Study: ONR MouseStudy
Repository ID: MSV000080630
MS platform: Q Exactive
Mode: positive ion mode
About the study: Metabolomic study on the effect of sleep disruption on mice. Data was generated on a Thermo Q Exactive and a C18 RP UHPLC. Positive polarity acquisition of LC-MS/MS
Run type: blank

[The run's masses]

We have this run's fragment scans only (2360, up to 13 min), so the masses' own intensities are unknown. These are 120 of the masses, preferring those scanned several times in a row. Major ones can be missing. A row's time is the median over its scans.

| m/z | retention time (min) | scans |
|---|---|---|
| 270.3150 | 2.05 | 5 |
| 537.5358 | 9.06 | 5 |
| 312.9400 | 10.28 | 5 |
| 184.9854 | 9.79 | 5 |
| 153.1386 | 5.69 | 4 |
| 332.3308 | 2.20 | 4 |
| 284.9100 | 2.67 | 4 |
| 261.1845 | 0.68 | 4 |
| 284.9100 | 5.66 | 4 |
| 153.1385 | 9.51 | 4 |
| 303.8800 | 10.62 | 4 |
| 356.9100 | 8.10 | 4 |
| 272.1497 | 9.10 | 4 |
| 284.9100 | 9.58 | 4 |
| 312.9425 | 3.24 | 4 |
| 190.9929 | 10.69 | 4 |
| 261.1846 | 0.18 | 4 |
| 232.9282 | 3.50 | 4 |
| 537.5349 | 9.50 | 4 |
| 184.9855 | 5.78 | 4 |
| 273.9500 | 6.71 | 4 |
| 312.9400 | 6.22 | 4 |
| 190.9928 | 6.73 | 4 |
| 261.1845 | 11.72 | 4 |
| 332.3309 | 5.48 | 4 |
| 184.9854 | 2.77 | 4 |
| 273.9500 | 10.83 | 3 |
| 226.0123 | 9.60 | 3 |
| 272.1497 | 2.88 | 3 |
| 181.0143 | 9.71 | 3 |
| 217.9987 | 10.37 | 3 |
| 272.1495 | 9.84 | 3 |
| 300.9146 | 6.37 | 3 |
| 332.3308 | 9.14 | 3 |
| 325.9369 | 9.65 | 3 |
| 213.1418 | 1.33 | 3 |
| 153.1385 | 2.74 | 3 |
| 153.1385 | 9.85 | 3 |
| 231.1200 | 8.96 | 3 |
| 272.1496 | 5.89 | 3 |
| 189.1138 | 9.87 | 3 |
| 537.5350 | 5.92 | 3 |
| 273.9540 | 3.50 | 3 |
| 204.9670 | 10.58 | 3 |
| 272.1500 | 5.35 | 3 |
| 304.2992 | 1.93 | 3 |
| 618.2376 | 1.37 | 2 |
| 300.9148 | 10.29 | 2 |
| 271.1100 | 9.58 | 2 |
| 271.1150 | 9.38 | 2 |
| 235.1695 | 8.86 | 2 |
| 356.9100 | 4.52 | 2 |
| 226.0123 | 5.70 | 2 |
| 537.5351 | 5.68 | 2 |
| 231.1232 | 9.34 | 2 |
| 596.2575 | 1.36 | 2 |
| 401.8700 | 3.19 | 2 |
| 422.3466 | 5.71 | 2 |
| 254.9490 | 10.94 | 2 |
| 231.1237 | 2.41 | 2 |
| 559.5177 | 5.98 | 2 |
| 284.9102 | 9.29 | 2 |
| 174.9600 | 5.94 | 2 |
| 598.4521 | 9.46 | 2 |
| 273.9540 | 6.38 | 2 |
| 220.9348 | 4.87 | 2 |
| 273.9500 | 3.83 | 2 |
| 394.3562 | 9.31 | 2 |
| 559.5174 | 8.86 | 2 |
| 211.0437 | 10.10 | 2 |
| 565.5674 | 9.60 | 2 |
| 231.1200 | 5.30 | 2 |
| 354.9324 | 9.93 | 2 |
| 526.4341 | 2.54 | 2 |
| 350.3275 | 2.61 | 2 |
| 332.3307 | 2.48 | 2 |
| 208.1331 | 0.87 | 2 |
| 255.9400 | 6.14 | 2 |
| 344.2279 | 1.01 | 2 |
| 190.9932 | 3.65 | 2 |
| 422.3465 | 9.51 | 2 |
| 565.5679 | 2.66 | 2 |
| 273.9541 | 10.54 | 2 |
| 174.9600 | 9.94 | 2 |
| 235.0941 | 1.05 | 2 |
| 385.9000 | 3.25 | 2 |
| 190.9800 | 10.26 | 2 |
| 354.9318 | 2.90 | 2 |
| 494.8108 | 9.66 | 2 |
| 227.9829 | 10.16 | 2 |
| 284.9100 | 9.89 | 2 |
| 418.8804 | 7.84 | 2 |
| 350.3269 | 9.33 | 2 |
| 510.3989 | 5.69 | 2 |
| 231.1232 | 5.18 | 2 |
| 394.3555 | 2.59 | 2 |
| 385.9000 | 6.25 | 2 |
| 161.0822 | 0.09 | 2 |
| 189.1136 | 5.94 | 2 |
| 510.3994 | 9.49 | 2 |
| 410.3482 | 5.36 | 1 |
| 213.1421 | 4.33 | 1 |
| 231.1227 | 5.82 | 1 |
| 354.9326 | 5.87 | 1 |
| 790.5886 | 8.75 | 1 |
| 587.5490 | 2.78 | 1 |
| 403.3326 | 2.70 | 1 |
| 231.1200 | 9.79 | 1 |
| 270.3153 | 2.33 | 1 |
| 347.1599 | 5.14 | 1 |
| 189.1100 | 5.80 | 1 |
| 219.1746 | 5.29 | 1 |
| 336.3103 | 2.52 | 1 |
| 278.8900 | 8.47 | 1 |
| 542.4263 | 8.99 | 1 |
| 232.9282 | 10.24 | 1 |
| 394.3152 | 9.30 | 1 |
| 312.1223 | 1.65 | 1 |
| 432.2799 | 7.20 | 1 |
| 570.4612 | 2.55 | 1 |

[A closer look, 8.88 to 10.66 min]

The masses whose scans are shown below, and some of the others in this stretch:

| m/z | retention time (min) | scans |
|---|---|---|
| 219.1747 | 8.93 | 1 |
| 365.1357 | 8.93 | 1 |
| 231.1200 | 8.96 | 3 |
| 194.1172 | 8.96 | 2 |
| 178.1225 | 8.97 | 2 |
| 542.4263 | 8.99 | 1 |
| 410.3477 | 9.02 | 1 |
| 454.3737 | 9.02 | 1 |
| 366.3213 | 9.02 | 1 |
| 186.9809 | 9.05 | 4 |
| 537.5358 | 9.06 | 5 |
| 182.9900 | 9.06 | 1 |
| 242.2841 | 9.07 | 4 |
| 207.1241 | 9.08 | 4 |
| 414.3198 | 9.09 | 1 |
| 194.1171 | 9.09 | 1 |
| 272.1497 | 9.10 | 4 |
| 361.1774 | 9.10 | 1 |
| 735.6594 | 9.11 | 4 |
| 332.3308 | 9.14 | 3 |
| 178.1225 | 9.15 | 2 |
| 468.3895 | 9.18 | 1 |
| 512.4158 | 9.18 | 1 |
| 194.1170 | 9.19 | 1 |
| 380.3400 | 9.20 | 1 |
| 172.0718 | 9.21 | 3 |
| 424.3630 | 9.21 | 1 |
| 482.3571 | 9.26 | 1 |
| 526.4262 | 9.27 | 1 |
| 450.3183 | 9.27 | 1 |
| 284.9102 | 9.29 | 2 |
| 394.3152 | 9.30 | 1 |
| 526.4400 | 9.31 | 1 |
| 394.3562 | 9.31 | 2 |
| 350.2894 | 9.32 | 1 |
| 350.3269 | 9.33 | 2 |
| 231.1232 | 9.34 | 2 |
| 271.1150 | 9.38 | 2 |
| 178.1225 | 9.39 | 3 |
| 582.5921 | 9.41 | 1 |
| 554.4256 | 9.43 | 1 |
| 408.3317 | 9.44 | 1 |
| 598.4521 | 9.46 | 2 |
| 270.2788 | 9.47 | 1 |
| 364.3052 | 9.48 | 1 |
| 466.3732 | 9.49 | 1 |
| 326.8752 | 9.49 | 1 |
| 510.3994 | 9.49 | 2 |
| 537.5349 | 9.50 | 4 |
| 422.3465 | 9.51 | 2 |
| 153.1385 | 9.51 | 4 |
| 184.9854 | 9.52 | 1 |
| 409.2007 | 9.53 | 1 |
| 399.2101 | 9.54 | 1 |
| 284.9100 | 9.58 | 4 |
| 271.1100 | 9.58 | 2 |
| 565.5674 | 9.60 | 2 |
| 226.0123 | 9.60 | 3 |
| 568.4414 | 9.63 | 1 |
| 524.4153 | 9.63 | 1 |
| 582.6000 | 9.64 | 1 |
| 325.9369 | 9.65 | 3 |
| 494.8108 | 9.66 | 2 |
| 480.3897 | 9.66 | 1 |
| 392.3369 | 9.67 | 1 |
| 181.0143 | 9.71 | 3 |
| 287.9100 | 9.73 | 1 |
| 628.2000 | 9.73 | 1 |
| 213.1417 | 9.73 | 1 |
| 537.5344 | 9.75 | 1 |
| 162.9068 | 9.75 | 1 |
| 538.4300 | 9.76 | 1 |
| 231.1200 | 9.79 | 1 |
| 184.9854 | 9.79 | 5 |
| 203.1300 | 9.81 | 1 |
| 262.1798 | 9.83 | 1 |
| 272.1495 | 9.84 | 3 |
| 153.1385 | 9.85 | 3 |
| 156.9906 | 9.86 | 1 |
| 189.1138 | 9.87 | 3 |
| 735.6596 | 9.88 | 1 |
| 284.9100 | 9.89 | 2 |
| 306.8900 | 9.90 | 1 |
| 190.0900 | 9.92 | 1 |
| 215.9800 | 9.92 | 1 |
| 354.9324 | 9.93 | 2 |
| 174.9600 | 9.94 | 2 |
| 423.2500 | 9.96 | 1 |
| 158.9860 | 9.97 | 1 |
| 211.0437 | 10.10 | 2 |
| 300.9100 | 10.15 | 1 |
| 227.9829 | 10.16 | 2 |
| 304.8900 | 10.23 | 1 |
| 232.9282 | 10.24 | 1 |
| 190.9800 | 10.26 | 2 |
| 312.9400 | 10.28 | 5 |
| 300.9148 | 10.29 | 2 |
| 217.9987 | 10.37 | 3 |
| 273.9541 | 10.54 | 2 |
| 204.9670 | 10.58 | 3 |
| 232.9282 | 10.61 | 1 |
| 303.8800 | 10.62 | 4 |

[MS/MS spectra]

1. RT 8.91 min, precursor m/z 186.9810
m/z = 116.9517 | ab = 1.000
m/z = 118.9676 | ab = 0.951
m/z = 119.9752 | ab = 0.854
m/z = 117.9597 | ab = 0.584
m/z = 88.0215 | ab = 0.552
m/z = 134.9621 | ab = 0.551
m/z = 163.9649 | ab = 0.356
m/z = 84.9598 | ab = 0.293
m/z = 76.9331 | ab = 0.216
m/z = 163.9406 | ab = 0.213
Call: Likely inorganic or metal-containing ion. (p = 0.80)

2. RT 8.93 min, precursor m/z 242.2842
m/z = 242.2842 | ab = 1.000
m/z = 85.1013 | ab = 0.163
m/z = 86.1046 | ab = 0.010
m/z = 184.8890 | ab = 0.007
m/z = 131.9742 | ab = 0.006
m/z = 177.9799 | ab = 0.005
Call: Ion formula C16H36N+; adduct and structure open. (p = 1.00).
Peak assignments:
242.2842 C16H36N+ precursor
85.1013 C6H13+ (loss of C10H23N)

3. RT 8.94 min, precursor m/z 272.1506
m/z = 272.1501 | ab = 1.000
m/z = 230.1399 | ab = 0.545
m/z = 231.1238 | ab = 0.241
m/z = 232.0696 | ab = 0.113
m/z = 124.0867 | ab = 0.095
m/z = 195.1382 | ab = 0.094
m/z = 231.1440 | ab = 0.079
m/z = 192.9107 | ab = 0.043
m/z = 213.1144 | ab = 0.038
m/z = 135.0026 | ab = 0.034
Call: Ion formula C14H18N5O+; adduct and structure open. Another ion of the same compound would help confirm this. (p = 0.92).
Peak assignments:
272.1501 C14H18N5O+ precursor
231.1238 C12H15N4O+ (loss of C2H3N)
230.1399 C12H16N5+ (loss of C2H2O)
213.1144 C12H13N4+ (loss of C2H5NO)
124.0867 C6H10N3+ (loss of C8H8N2O)

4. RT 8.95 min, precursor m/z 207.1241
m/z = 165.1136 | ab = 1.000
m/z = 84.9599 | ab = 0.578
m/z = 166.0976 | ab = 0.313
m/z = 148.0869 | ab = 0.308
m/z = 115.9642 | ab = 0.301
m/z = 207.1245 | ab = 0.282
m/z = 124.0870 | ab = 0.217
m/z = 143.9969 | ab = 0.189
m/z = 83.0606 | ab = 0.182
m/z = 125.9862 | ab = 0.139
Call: Ion formula C10H15N4O+; adduct and structure open. (p = 0.96).
Peak assignments:
207.1245 C10H15N4O+ precursor
166.0976 C8H12N3O+ (loss of C2H3N)
165.1136 C8H13N4+ (loss of C2H2O)
148.0869 C8H10N3+ (loss of C2H5NO)
124.0870 C6H10N3+ (loss of C4H5NO)
83.0606 C4H7N2+ (loss of C6H8N2O)

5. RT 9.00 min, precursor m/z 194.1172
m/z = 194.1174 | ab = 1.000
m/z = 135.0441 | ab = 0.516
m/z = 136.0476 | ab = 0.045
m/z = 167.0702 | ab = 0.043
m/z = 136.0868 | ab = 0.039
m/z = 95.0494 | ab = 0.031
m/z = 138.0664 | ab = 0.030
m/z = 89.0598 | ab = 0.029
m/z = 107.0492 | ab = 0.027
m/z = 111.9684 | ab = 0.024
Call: Ion formula C11H16NO2+; adduct and structure open. (p = 0.99).
Peak assignments:
194.1174 C11H16NO2+ precursor
135.0441 C8H7O2+ (loss of C3H9N)
107.0492 C7H7O+ (loss of C4H9NO)
95.0494 C6H7O+ (loss of C5H9NO)

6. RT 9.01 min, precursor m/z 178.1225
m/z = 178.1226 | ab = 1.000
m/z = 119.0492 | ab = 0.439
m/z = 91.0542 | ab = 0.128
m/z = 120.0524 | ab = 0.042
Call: Ion formula C11H16NO+; adduct and structure open. (p = 1.00).
Peak assignments:
178.1226 C11H16NO+ precursor
119.0492 C8H7O+ (loss of C3H9N)
91.0542 C7H7+ (loss of C4H9NO)

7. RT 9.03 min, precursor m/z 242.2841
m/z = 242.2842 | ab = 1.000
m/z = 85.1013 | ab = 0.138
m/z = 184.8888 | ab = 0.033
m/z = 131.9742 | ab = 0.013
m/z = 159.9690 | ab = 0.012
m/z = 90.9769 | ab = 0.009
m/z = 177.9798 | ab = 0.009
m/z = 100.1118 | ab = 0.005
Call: Ion formula C16H36N+; adduct and structure open. (p = 1.00). Likely class: Organonitrogen compounds.
Peak assignments:
242.2842 C16H36N+ precursor
85.1013 C6H13+ (loss of C10H23N)

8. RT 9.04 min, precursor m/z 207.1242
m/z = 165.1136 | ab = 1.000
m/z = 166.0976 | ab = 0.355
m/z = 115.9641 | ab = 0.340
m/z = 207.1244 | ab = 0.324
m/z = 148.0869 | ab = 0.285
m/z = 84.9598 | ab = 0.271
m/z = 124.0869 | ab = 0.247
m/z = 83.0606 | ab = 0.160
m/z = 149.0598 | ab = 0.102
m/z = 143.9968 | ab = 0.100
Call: Ion formula C10H15N4O+; adduct and structure open. (p = 0.95).
Peak assignments:
207.1244 C10H15N4O+ precursor
166.0976 C8H12N3O+ (loss of C2H3N)
165.1136 C8H13N4+ (loss of C2H2O)
148.0869 C8H10N3+ (loss of C2H5NO)
124.0869 C6H10N3+ (loss of C4H5NO)
83.0606 C4H7N2+ (loss of C6H8N2O)

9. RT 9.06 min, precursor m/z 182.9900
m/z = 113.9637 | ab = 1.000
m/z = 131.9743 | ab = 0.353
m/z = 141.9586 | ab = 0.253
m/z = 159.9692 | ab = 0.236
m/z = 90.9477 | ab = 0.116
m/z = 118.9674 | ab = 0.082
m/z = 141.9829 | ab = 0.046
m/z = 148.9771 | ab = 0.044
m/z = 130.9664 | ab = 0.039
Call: Likely inorganic or metal-containing ion. (p = 0.80)

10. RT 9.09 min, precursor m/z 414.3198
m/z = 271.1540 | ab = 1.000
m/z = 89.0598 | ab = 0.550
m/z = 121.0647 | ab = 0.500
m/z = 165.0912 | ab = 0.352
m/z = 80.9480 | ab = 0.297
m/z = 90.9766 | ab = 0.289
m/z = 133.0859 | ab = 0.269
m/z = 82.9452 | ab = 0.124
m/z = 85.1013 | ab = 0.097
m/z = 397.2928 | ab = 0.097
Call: Ion C23H44NO5+, likely [M+NH4]+ of C23H40O5; structure open. (p = 0.96).
Peak assignments:
397.2928 C23H41O5+ (loss of NH3)
271.1540 C14H23O5+ (loss of C9H21N)
165.0912 C10H13O2+
121.0647 C8H9O+
85.1013 C6H13+

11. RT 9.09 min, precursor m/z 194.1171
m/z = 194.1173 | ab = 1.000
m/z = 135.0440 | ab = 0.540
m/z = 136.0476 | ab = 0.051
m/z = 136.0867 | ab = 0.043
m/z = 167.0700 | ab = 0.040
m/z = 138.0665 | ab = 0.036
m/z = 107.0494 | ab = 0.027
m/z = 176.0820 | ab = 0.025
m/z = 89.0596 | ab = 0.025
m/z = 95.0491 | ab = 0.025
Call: Ion formula C11H16NO2+; adduct and structure open. (p = 0.99).
Peak assignments:
194.1173 C11H16NO2+ precursor
135.0440 C8H7O2+ (loss of C3H9N)
107.0494 C7H7O+ (loss of C4H9NO)
95.0491 C6H7O+ (loss of C5H9NO)

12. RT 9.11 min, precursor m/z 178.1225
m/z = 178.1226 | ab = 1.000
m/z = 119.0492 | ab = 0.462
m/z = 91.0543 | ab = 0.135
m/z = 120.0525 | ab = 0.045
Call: Ion formula C11H16NO+; adduct and structure open. (p = 1.00).
Peak assignments:
178.1226 C11H16NO+ precursor
119.0492 C8H7O+ (loss of C3H9N)
91.0543 C7H7+ (loss of C4H9NO)

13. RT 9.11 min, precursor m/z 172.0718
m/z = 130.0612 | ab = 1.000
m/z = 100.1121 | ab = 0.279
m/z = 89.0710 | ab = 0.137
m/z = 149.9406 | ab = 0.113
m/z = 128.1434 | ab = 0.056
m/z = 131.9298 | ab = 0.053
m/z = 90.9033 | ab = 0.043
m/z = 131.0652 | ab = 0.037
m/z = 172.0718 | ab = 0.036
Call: Ion C6H10N3O3+, likely [M+H]+ of C6H9N3O3; structure open. (p = 0.92).
Peak assignments:
172.0718 C6H10N3O3+ precursor
130.0612 C4H8N3O2+ (loss of C2H2O)
89.0710 C3H9N2O+ (loss of C3HNO2)

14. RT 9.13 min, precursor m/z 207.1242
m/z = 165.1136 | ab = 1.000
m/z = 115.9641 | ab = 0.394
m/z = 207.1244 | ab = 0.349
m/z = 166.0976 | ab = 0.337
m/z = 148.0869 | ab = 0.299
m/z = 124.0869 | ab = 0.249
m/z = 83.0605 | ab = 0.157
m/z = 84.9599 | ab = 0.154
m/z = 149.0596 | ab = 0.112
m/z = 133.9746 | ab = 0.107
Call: Ion formula C10H15N4O+; adduct and structure open. (p = 0.95).
Peak assignments:
207.1244 C10H15N4O+ precursor
166.0976 C8H12N3O+ (loss of C2H3N)
165.1136 C8H13N4+ (loss of C2H2O)
148.0869 C8H10N3+ (loss of C2H5NO)
124.0869 C6H10N3+ (loss of C4H5NO)
83.0605 C4H7N2+ (loss of C6H8N2O)

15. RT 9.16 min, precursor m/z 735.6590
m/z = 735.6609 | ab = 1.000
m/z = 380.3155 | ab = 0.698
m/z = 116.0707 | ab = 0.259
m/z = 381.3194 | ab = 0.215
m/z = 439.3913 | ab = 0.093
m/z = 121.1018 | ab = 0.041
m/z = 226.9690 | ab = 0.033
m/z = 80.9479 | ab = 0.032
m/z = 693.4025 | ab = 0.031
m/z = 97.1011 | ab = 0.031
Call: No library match. No formula scored well.

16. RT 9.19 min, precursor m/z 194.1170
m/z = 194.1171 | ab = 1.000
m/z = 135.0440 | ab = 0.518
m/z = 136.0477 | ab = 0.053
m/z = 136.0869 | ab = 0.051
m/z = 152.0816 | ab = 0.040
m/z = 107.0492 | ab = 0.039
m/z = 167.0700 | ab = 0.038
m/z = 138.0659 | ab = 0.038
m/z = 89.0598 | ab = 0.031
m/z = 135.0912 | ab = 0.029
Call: Ion formula C11H16NO2+; adduct and structure open. (p = 0.99).
Peak assignments:
194.1171 C11H16NO2+ precursor
135.0440 C8H7O2+ (loss of C3H9N)
107.0492 C7H7O+ (loss of C4H9NO)

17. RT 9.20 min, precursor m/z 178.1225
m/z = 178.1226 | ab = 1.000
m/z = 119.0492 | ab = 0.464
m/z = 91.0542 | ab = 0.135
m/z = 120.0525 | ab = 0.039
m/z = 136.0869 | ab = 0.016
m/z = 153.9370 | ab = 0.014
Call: Ion formula C11H16NO+; adduct and structure open. (p = 0.96).
Peak assignments:
178.1226 C11H16NO+ precursor
119.0492 C8H7O+ (loss of C3H9N)
91.0542 C7H7+ (loss of C4H9NO)

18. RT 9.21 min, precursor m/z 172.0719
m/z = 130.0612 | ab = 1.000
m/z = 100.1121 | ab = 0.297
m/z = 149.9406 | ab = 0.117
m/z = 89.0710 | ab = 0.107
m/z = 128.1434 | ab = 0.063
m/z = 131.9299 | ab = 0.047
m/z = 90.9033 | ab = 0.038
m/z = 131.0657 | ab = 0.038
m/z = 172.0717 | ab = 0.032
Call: Ion C6H10N3O3+, likely [M+H]+ of C6H9N3O3; structure open. (p = 0.92).
Peak assignments:
172.0717 C6H10N3O3+ precursor
130.0612 C4H8N3O2+ (loss of C2H2O)
89.0710 C3H9N2O+ (loss of C3HNO2)

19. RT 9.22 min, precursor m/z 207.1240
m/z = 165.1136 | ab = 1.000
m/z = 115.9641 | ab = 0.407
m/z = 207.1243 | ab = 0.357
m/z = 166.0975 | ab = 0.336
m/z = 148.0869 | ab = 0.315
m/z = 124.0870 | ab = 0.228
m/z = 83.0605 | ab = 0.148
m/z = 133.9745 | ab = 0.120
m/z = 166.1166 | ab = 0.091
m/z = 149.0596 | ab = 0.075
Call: Ion formula C10H15N4O+; adduct and structure open. (p = 0.95).
Peak assignments:
207.1243 C10H15N4O+ precursor
166.0975 C8H12N3O+ (loss of C2H3N)
165.1136 C8H13N4+ (loss of C2H2O)
148.0869 C8H10N3+ (loss of C2H5NO)
124.0870 C6H10N3+ (loss of C4H5NO)
83.0605 C4H7N2+ (loss of C6H8N2O)

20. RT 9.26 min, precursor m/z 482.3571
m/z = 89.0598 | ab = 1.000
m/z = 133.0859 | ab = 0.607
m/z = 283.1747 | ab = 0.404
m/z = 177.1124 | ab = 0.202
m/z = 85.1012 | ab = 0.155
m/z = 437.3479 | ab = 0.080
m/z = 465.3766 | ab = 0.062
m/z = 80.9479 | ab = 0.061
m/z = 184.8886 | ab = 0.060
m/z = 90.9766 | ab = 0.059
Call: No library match. No formula scored well.

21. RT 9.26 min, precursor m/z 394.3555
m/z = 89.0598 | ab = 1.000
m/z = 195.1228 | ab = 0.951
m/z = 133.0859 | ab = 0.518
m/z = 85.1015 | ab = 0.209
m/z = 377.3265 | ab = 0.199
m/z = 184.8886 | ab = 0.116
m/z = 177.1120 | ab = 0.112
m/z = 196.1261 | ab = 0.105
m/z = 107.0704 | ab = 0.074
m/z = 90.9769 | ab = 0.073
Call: Ion C21H48NO5+, likely [M+NH4]+ of C21H44O5; structure open. (p = 0.96). Likely class: Organooxygen compounds.
Peak assignments:
377.3265 C21H45O5+ (loss of NH3)
195.1228 C8H19O5+ (loss of C13H29N)
107.0704 C4H11O3+
85.1015 C6H13+
Possible structures for C21H44O5 [M+NH4]+ (probability):
2-[2-[2-(2-tridecoxyethoxy)ethoxy]ethoxy]ethanol, CCCCCCCCCCCCCOCCOCCOCCOCCO (0.09)
2-[2-[2-(2-tridecan-7-yloxyethoxy)ethoxy]ethoxy]ethanol, CCCCCCC(CCCCCC)OCCOCCOCCOCCO (0.06)
CCCCCCCCCCCC(C)OCCOCCOCCOCCO (in silico) (0.04)
other (0.81)

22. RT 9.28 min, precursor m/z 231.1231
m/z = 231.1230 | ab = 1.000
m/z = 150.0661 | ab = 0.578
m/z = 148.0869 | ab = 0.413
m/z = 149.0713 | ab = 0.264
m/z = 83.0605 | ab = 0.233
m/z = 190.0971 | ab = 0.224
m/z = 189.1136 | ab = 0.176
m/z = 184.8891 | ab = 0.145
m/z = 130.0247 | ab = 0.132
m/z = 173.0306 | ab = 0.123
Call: Ion formula C12H15N4O+; adduct and structure open. (p = 1.00).
Peak assignments:
231.1230 C12H15N4O+ precursor
190.0971 C10H12N3O+ (loss of C2H3N)
189.1136 C10H13N4+ (loss of C2H2O)
150.0661 C7H8N3O+ (loss of C5H7N)
149.0713 C8H9N2O+ (loss of C4H6N2)
148.0869 C8H10N3+ (loss of C4H5NO)
83.0605 C4H7N2+ (loss of C8H8N2O)

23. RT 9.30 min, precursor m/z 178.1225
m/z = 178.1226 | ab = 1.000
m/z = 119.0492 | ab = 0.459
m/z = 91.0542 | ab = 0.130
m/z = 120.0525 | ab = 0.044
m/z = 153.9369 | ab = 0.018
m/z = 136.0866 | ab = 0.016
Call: Ion formula C11H16NO+; adduct and structure open. (p = 0.96).
Peak assignments:
178.1226 C11H16NO+ precursor
119.0492 C8H7O+ (loss of C3H9N)
91.0542 C7H7+ (loss of C4H9NO)

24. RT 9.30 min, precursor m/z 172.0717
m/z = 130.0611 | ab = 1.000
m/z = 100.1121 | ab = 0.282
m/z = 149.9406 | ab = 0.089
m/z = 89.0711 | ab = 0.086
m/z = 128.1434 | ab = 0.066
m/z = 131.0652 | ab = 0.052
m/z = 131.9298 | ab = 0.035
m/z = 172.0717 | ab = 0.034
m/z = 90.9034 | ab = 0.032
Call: Ion C6H10N3O3+, likely [M+H]+ of C6H9N3O3; structure open. (p = 0.92).
Peak assignments:
172.0717 C6H10N3O3+ precursor
130.0611 C4H8N3O2+ (loss of C2H2O)
89.0711 C3H9N2O+ (loss of C3HNO2)

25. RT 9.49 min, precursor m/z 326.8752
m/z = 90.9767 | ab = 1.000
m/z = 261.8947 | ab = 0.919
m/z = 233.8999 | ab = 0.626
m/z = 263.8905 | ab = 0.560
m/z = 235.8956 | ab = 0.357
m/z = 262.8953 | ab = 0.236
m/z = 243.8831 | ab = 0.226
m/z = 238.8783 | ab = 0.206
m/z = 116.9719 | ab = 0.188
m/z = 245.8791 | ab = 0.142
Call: Likely inorganic or metal-containing ion. (p = 0.80)

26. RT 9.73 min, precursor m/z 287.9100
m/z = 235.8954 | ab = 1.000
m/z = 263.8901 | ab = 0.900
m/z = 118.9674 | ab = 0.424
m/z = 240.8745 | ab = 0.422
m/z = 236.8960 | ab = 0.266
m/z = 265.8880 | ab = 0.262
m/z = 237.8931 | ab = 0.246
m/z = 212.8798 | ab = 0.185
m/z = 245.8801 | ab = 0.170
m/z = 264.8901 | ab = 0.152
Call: Likely inorganic or metal-containing ion. (p = 0.80)

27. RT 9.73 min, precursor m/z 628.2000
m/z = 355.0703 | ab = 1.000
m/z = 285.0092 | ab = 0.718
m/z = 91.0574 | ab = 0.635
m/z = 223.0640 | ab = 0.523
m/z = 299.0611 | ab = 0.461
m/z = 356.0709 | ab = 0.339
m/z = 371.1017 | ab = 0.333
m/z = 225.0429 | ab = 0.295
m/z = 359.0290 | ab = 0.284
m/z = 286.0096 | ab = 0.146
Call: Likely siloxane background ion. (p = 0.95)

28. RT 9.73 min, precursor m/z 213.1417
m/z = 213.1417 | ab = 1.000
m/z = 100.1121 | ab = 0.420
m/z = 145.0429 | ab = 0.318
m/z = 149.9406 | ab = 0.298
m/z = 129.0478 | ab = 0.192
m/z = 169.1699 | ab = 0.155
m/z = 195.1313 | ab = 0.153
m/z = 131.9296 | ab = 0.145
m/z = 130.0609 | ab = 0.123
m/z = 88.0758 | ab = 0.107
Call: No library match. No formula scored well. Mass differences fit H2O to 195.1313.

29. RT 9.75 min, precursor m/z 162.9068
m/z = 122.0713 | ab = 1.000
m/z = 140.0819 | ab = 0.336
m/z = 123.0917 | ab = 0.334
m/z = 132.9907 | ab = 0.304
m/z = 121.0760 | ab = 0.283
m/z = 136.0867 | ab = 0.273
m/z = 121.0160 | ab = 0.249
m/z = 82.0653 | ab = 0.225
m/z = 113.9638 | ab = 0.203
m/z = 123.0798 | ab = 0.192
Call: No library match. No formula scored well.

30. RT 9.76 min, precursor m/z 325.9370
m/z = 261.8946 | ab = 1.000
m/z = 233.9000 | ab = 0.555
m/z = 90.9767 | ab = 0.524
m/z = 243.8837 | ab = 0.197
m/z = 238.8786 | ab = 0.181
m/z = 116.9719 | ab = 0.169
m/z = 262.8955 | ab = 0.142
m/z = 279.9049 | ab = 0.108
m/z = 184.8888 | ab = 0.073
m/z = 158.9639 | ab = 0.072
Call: Likely inorganic or metal-containing ion. (p = 0.80)

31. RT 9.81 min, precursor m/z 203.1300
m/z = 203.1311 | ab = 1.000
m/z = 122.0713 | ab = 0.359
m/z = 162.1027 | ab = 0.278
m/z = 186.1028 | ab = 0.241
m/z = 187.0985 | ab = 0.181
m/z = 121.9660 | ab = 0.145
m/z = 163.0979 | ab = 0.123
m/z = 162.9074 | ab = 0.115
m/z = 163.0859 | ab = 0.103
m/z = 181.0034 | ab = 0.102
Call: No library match. Tentative formulas, best first: C11H15N4+, score 0.76. Top candidate: [M+H]+ of C11H14N4. Under C11H15N4+: assigned ions: 187.0985 C10H11N4+, 186.1028 C11H12N3+, 163.0979 C8H11N4+, 162.1027 C9H12N3+, 122.0713 C6H8N3+. Mass differences fit NH3 to 186.1028.

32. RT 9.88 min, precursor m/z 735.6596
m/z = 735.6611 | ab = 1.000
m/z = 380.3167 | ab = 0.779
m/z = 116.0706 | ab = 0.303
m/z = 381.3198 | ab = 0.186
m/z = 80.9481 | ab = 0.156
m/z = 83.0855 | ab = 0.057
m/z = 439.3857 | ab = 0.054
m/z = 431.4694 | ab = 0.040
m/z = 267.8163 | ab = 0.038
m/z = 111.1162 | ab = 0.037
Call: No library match. No formula scored well.

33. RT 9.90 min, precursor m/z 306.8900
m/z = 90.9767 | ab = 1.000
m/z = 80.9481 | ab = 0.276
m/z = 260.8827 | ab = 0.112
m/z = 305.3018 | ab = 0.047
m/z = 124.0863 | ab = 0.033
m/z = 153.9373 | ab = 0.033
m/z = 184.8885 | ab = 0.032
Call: Likely inorganic or metal-containing ion. (p = 0.80)

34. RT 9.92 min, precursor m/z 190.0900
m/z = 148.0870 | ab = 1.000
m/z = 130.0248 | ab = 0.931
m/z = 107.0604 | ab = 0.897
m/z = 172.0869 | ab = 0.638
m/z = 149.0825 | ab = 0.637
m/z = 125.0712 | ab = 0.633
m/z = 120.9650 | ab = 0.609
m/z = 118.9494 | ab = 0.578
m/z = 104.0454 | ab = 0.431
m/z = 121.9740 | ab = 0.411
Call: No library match. No formula scored well.

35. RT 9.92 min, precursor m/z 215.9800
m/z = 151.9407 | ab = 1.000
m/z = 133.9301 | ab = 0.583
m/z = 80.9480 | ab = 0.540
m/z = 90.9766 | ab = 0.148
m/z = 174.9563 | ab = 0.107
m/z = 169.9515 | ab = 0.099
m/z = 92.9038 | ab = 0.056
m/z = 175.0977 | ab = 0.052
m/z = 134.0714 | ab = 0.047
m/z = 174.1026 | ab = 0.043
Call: Likely inorganic or metal-containing ion. (p = 0.80)

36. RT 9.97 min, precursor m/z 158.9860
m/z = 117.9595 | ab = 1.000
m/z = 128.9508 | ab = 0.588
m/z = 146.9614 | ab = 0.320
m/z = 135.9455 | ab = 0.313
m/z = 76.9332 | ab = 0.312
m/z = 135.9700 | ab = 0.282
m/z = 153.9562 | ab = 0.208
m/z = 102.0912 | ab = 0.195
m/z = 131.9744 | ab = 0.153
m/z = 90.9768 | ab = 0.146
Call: Likely inorganic or metal-containing ion. (p = 0.80)

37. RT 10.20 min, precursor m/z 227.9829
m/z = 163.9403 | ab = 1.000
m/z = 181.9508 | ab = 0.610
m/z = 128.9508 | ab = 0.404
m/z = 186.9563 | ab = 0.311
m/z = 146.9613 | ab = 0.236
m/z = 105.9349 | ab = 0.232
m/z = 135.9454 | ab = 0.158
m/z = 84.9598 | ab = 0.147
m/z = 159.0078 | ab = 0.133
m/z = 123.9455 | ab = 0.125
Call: Likely inorganic or metal-containing ion. (p = 0.80)

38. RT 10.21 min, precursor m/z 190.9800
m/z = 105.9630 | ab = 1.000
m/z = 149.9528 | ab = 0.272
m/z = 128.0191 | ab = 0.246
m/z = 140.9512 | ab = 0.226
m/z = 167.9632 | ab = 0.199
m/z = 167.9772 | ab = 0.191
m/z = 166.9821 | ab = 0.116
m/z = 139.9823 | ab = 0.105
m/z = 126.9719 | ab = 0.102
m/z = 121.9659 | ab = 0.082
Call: Likely inorganic or metal-containing ion. (p = 0.80)

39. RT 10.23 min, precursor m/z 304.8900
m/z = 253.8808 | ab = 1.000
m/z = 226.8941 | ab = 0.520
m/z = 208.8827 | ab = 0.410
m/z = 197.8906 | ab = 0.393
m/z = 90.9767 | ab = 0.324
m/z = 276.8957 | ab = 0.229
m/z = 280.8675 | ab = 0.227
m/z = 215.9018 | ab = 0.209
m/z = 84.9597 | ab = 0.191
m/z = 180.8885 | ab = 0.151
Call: Likely inorganic or metal-containing ion. (p = 0.80)

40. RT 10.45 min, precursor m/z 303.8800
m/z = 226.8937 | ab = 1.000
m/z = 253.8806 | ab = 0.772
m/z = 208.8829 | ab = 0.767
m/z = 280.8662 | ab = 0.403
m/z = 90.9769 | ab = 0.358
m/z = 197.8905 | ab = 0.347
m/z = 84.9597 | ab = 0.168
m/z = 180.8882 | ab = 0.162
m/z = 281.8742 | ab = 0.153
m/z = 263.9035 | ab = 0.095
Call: Likely inorganic or metal-containing ion. (p = 0.80)

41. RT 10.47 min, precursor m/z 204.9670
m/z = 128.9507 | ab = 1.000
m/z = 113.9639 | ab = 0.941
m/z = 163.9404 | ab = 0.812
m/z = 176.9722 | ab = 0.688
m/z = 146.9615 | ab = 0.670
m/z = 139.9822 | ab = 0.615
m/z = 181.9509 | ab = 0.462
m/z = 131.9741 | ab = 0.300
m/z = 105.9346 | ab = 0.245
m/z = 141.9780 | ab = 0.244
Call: Likely inorganic or metal-containing ion. (p = 0.80)

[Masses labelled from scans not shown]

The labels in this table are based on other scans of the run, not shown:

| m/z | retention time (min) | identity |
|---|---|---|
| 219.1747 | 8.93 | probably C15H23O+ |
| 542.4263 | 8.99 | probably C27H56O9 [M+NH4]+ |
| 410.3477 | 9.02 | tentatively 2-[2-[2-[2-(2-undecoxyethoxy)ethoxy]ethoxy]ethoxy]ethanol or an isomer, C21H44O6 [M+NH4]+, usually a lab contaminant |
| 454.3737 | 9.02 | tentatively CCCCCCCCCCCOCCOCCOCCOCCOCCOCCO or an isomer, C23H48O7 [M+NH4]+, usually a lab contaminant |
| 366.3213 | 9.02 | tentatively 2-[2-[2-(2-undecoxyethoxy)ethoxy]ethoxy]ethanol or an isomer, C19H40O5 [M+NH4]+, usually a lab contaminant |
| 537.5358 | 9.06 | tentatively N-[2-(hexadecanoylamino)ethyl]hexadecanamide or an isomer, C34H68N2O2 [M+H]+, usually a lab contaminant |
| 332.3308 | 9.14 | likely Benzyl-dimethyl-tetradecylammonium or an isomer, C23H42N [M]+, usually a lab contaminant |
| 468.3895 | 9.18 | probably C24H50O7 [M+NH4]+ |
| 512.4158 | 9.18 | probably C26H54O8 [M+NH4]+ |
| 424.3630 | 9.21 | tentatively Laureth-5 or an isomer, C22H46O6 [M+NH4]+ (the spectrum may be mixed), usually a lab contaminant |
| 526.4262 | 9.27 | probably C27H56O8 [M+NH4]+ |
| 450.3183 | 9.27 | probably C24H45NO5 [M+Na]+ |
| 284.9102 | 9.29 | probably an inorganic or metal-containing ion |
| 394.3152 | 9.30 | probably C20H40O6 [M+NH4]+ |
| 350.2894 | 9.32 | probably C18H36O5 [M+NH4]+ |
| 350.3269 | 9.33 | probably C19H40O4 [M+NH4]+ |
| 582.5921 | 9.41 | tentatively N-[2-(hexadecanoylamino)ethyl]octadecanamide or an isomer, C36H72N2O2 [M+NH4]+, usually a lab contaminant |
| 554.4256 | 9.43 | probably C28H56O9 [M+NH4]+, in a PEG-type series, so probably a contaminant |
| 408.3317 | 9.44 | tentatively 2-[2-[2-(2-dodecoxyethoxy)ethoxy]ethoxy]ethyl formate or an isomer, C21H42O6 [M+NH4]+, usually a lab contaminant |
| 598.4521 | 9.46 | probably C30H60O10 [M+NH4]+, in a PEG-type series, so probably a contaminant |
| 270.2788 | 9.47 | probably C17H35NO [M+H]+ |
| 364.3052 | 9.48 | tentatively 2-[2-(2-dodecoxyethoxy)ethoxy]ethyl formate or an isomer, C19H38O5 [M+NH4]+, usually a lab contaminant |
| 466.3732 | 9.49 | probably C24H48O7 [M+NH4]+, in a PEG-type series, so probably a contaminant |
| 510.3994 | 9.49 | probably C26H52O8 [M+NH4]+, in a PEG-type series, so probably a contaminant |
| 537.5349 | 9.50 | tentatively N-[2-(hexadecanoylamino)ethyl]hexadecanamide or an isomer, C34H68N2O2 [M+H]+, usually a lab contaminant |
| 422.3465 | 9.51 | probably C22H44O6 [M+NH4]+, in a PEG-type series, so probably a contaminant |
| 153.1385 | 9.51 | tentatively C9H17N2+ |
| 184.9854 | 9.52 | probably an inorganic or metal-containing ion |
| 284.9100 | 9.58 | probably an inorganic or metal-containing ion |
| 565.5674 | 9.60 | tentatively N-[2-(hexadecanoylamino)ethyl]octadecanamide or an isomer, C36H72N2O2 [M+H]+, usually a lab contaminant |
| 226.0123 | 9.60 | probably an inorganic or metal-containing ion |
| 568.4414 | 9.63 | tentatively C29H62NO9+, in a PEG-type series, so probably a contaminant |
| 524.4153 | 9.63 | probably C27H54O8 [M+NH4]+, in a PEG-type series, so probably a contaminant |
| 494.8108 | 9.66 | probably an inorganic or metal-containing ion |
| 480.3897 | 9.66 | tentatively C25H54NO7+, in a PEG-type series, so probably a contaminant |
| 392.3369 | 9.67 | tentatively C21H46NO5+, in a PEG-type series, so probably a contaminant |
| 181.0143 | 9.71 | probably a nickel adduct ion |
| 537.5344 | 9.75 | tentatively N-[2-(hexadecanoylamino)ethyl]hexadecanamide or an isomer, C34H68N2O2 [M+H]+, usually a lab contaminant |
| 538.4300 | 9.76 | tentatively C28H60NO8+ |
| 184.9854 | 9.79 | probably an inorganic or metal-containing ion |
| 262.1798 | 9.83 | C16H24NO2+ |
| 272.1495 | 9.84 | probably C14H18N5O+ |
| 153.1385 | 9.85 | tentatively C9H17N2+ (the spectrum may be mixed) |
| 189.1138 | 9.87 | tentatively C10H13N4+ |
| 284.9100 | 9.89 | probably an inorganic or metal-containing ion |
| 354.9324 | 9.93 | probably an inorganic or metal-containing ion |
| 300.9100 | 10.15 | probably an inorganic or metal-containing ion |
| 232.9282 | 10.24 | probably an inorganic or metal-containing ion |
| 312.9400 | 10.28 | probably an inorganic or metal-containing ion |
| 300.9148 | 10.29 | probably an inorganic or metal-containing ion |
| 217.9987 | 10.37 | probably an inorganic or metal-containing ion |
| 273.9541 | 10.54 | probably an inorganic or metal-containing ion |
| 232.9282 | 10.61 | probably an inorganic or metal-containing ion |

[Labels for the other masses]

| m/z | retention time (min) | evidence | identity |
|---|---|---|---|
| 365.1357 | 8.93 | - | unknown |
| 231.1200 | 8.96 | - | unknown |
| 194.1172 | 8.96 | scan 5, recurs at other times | C11H16NO2+ (perhaps background, or a peak's tail) |
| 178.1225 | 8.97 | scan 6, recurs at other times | C11H16NO+ (perhaps background, or a peak's tail) |
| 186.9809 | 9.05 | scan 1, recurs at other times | probably an inorganic or metal-containing ion (perhaps background, or a peak's tail) |
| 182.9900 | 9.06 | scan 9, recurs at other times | probably an inorganic or metal-containing ion (perhaps background, or a peak's tail) |
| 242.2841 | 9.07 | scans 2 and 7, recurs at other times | C16H36N+ (perhaps background, or a peak's tail) |
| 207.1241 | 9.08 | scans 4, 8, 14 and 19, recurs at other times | C10H15N4O+ (perhaps background, or a peak's tail) |
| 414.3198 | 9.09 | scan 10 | probably C23H40O5 [M+NH4]+ |
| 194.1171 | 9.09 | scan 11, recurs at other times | C11H16NO2+ (perhaps background, or a peak's tail) |
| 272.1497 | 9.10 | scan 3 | probably C14H18N5O+ |
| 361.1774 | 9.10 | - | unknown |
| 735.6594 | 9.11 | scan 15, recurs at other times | unknown (perhaps background, or a peak's tail) |
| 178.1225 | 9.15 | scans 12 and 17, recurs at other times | C11H16NO+ (perhaps background, or a peak's tail) |
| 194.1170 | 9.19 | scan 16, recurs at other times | C11H16NO2+ (perhaps background, or a peak's tail) |
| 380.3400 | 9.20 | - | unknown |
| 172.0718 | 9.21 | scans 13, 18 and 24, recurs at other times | probably C6H9N3O3 [M+H]+ (perhaps background, or a peak's tail) |
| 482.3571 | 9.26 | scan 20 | unknown |
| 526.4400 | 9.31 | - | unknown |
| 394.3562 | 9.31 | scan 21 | probably C21H44O5 [M+NH4]+ |
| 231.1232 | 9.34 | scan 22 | C12H15N4O+ |
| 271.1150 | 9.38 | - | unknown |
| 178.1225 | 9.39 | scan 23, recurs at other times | C11H16NO+ (perhaps background, or a peak's tail) |
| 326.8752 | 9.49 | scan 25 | probably an inorganic or metal-containing ion |
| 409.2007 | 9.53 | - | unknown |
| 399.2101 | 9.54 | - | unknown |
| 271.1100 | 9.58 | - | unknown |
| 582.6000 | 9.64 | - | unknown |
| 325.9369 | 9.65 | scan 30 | probably an inorganic or metal-containing ion |
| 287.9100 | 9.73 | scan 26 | probably an inorganic or metal-containing ion |
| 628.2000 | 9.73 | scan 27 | probably a siloxane background ion |
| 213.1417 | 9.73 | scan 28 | unknown |
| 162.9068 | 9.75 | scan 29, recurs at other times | unknown (perhaps background, or a peak's tail) |
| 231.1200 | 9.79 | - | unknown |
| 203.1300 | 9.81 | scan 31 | unknown |
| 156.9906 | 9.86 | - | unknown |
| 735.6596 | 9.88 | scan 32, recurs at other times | unknown (perhaps background, or a peak's tail) |
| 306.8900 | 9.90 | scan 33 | probably an inorganic or metal-containing ion |
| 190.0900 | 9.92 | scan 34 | unknown |
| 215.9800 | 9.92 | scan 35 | probably an inorganic or metal-containing ion |
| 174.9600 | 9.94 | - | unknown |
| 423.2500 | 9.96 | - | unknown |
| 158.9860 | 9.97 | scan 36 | probably an inorganic or metal-containing ion |
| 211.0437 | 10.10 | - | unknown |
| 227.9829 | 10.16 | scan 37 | probably an inorganic or metal-containing ion |
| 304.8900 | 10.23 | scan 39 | probably an inorganic or metal-containing ion |
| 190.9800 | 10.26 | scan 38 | probably an inorganic or metal-containing ion |
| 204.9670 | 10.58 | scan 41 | probably an inorganic or metal-containing ion |
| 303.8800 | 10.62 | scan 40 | probably an inorganic or metal-containing ion |